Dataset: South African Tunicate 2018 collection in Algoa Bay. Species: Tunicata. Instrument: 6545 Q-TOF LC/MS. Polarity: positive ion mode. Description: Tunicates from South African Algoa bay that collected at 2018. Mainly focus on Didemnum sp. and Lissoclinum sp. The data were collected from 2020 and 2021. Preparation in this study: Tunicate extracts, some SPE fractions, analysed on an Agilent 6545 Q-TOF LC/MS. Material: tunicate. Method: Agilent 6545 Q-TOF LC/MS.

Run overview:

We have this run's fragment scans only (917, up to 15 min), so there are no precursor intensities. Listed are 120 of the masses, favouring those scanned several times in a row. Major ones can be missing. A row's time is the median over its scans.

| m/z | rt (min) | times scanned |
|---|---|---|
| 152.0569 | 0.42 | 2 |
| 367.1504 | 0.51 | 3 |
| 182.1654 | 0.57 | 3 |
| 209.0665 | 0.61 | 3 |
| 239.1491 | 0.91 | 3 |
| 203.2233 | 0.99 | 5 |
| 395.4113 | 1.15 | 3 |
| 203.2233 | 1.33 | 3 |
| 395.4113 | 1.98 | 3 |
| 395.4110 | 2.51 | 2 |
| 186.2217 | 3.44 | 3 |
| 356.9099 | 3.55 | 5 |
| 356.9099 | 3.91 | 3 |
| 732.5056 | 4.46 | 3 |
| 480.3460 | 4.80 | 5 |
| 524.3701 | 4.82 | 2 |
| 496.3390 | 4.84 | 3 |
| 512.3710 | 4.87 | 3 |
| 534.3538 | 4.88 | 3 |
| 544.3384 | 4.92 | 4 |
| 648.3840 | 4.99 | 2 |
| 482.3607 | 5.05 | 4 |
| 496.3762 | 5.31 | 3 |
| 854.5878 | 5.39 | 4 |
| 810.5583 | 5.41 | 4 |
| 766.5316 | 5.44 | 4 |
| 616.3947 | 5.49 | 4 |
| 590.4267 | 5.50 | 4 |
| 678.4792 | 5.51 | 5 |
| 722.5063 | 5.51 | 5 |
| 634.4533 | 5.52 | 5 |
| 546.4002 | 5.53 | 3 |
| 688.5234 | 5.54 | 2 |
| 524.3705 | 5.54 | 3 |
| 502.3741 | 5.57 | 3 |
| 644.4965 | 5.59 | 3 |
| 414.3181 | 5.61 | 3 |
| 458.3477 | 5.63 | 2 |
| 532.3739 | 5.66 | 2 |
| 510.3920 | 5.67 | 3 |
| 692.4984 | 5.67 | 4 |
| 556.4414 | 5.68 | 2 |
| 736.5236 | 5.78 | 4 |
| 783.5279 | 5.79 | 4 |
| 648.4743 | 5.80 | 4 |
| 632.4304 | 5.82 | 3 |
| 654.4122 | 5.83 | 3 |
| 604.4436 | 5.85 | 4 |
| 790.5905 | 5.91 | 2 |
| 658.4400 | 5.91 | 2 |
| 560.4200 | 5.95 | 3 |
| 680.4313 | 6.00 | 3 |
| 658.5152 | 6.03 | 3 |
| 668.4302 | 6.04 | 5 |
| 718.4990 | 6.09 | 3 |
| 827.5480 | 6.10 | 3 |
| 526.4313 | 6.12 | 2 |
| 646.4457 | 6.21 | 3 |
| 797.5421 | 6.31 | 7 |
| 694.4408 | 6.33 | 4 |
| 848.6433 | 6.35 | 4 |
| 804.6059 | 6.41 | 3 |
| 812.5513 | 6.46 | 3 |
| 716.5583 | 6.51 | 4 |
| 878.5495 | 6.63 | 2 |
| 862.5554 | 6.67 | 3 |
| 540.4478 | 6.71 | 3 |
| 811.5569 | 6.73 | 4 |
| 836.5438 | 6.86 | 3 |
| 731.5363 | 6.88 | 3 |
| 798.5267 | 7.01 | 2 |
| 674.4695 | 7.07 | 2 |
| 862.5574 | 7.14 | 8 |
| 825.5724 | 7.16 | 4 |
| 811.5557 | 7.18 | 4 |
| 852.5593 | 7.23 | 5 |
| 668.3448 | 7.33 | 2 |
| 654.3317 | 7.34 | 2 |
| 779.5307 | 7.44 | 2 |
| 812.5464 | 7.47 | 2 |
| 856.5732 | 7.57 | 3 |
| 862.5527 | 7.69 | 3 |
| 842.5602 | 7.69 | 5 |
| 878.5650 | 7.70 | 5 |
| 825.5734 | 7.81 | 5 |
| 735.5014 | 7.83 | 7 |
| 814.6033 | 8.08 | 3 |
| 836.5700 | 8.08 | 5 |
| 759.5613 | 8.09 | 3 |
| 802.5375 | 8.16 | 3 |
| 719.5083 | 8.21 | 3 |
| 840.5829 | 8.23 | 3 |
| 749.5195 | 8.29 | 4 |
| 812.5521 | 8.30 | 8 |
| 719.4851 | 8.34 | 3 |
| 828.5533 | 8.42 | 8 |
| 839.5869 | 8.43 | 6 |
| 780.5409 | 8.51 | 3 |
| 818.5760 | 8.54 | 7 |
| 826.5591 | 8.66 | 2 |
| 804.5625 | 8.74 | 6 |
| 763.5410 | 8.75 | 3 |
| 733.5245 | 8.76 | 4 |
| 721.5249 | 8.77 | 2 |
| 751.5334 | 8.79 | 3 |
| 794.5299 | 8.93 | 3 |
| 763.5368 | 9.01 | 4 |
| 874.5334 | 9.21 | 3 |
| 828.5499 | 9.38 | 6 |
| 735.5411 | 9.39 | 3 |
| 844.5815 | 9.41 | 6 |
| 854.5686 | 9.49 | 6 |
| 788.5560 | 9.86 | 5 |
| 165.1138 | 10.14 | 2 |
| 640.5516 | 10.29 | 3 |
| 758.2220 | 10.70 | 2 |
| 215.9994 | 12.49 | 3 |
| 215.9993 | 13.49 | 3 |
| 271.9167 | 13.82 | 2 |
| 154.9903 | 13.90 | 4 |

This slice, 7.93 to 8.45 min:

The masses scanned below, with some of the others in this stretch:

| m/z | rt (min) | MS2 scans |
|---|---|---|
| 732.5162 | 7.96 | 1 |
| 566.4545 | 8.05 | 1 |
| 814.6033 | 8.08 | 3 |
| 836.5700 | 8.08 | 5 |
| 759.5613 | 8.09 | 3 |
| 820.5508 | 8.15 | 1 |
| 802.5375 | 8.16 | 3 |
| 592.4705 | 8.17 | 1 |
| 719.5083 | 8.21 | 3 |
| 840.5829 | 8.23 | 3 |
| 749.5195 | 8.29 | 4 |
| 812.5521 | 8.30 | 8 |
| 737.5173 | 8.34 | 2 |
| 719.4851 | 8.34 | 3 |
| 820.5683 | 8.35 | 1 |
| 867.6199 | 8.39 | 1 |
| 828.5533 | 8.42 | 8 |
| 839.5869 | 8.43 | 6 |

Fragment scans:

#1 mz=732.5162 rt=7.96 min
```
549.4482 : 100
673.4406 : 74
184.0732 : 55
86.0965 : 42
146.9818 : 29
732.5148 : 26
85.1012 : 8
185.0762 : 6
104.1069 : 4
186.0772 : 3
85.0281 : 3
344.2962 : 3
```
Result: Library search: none. Formula: undetermined. Precursor loses C3H9N to 673.4406. By mass alone: 86.0965 C5H12N+, 85.1012 C6H13+.

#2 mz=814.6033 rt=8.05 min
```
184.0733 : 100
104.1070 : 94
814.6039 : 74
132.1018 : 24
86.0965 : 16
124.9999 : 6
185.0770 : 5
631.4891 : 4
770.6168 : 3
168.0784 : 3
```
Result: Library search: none. Formula: undetermined. By mass alone: 104.1070 C5H14NO+, 86.0965 C5H12N+. Possible markers: 104.1070 (choline).

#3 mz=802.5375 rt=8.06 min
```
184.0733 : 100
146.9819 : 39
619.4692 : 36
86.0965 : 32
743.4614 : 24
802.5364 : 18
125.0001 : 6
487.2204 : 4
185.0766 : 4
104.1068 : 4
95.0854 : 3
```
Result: Best ion formula, uncertain: C44H78NNaO8P+.
Peak formulas, by exact mass: 86.0965 C5H12N+; 146.9819 C2H5NaO4P+; 487.2204 C25H37NaO6P+; 743.4614 C41H69NaO8P+ (loss of C3H9N); 802.5364 C44H78NNaO8P+ precursor

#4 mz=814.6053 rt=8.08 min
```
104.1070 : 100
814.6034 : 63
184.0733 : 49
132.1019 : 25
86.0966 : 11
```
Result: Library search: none. Formula: undetermined. By mass alone: 132.1019 C6H14NO2+, 104.1070 C5H14NO+, 86.0966 C5H12N+. Possible markers: 104.1070 (choline).

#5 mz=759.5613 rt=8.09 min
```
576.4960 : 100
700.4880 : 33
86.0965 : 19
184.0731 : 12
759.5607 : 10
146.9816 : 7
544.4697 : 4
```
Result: A weak lead: SM 34:0;O4, C39H81N2O8P, [M+Na]+.
Peak formulas, by exact mass: 86.0965 C5H12N+; 146.9816 C2H5NaO4P+; 700.4880 C36H72NNaO8P+ (loss of C3H9N); 759.5607 C39H81N2NaO8P+ precursor

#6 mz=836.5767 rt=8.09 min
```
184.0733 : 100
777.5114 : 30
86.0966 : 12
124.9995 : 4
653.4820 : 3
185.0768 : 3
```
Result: Best ion formula, uncertain: C47H83NO9P+.
Peak formulas, by exact mass: 86.0966 C5H12N+; 124.9995 C2H6O4P+

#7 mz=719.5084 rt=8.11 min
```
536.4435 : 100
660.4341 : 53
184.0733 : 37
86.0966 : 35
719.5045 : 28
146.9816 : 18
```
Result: Ion C39H73N2NaO6P+, likely [M+Na]+ of C39H73N2O6P; structure open. Likely class: Sphingolipids.
Peak formulas, by exact mass: 86.0966 C5H12N+; 146.9816 C2H5NaO4P+; 660.4341 C36H64NNaO6P+ (loss of C3H9N); 719.5045 C39H73N2NaO6P+ precursor

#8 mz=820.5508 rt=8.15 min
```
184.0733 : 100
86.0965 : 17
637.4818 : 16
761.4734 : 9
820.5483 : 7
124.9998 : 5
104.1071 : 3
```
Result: Probably PC 38:7;O, C46H78NO9P, as [M+H]+.
Peak formulas, by exact mass: 86.0965 C5H12N+; 124.9998 C2H6O4P+; 761.4734 C43H70O9P+ (loss of C3H9N); 820.5483 C46H79NO9P+ precursor

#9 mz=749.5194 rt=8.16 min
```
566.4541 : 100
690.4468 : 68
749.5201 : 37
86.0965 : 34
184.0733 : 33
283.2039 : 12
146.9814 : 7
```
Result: Lipid SM 35:4;O3 (C40H75N2O7P, [M+Na]+); chains and positions are not fixed.
Peak formulas, by exact mass: 86.0965 C5H12N+; 146.9814 C2H5NaO4P+; 690.4468 C37H66NNaO7P+ (loss of C3H9N); 749.5201 C40H75N2NaO7P+ precursor

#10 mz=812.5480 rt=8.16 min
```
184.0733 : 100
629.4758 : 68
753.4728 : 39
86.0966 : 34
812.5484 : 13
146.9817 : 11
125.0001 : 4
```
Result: Best ion formula, uncertain: C44H79NO10P+. Likely class: Glycerophospholipids. A better scan would help confirm this.
Peak formulas, by exact mass: 86.0966 C5H12N+; 125.0001 C2H6O4P+; 753.4728 C41H70O10P+ (loss of C3H9N); 812.5484 C44H79NO10P+ precursor

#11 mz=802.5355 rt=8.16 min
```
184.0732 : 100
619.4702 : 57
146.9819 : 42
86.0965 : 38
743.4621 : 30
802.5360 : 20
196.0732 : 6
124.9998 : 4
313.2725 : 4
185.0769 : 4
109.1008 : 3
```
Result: Best ion formula, uncertain: C44H78NNaO8P+. Likely class: Glycerophospholipids.
Peak formulas, by exact mass: 86.0965 C5H12N+; 146.9819 C2H5NaO4P+; 743.4621 C41H69NaO8P+ (loss of C3H9N); 802.5360 C44H78NNaO8P+ precursor

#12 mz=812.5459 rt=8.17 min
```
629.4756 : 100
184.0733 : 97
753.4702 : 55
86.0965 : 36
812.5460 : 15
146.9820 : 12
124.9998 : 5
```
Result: Composition C44H79NO10P+; not identified further. Likely class: Glycerophospholipids. A better scan would help confirm this.
Peak formulas, by exact mass: 86.0965 C5H12N+; 124.9998 C2H6O4P+; 753.4702 C41H70O10P+ (loss of C3H9N); 812.5460 C44H79NO10P+ precursor

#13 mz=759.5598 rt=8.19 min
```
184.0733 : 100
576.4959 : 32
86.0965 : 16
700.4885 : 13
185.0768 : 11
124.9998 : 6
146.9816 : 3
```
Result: Best ion formula, uncertain: C39H81N2NaO8P+. A better scan would help confirm this.
Peak formulas, by exact mass: 86.0965 C5H12N+; 576.4959 C34H67NNaO4+; 700.4885 C36H72NNaO8P+ (loss of C3H9N)

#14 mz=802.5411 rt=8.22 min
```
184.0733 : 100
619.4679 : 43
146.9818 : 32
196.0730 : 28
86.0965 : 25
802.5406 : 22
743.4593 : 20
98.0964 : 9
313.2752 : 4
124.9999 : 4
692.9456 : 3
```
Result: Best ion formula, uncertain: C44H78NNaO8P+.
Peak formulas, by exact mass: 86.0965 C5H12N+; 98.0964 C6H12N+; 146.9818 C2H5NaO4P+; 313.2752 C19H37O3+; 743.4593 C41H69NaO8P+ (loss of C3H9N); 802.5406 C44H78NNaO8P+ precursor

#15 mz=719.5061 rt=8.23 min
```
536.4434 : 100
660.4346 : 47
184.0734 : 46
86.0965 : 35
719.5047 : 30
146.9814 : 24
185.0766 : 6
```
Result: Ion C39H73N2NaO6P+, likely [M+Na]+ of C39H73N2O6P; structure open. Likely class: Sphingolipids.
Peak formulas, by exact mass: 86.0965 C5H12N+; 146.9814 C2H5NaO4P+; 660.4346 C36H64NNaO6P+ (loss of C3H9N); 719.5047 C39H73N2NaO6P+ precursor

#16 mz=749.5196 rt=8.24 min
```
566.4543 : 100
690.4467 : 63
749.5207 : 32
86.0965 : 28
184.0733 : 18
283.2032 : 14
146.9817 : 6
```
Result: Lipid SM 35:4;O3 (C40H75N2O7P, [M+Na]+); chains and positions are not fixed.
Peak formulas, by exact mass: 86.0965 C5H12N+; 146.9817 C2H5NaO4P+; 690.4467 C37H66NNaO7P+ (loss of C3H9N); 749.5207 C40H75N2NaO7P+ precursor

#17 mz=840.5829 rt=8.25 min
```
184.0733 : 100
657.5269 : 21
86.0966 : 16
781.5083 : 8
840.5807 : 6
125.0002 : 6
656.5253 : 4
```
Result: Best ion formula, uncertain: C48H84NNaO7P+. Likely class: Glycerophospholipids.
Peak formulas, by exact mass: 86.0966 C5H12N+; 657.5269 C45H69O3+; 840.5807 C48H84NNaO7P+ precursor

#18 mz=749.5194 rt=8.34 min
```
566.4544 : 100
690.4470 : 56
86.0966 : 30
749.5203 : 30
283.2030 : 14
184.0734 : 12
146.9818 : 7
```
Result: Lipid SM 35:4;O3 (C40H75N2O7P, [M+Na]+); chains and positions are not fixed.
Peak formulas, by exact mass: 86.0966 C5H12N+; 146.9818 C2H5NaO4P+; 690.4470 C37H66NNaO7P+ (loss of C3H9N); 749.5203 C40H75N2NaO7P+ precursor

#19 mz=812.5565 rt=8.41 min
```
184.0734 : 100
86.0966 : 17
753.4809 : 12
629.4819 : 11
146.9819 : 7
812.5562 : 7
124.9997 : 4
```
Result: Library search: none. Formula: undetermined. Precursor loses C3H9N to 753.4809. By mass alone: 86.0966 C5H12N+.

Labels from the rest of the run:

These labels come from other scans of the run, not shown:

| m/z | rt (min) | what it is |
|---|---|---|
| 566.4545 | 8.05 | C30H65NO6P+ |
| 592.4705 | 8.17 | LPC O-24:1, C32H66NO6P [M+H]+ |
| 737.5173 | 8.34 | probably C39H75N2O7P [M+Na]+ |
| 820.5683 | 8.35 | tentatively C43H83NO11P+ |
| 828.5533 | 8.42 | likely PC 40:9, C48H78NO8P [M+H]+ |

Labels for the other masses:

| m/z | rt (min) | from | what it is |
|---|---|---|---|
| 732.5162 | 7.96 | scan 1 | no label |
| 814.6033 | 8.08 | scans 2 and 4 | no label |
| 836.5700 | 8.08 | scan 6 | tentatively C47H83NO9P+ |
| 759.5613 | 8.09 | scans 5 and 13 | tentatively SM 34:0;O4, C39H81N2O8P [M+Na]+ |
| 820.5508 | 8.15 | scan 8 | likely PC 38:7;O, C46H78NO9P [M+H]+ |
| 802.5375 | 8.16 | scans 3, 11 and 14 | tentatively C44H78NNaO8P+ |
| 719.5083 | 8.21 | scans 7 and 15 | probably C39H73N2O6P [M+Na]+ |
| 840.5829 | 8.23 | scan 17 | tentatively C48H84NNaO7P+ |
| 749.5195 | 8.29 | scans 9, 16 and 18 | SM 35:4;O3, C40H75N2O7P [M+Na]+ |
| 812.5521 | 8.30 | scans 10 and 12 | tentatively C44H79NO10P+ |
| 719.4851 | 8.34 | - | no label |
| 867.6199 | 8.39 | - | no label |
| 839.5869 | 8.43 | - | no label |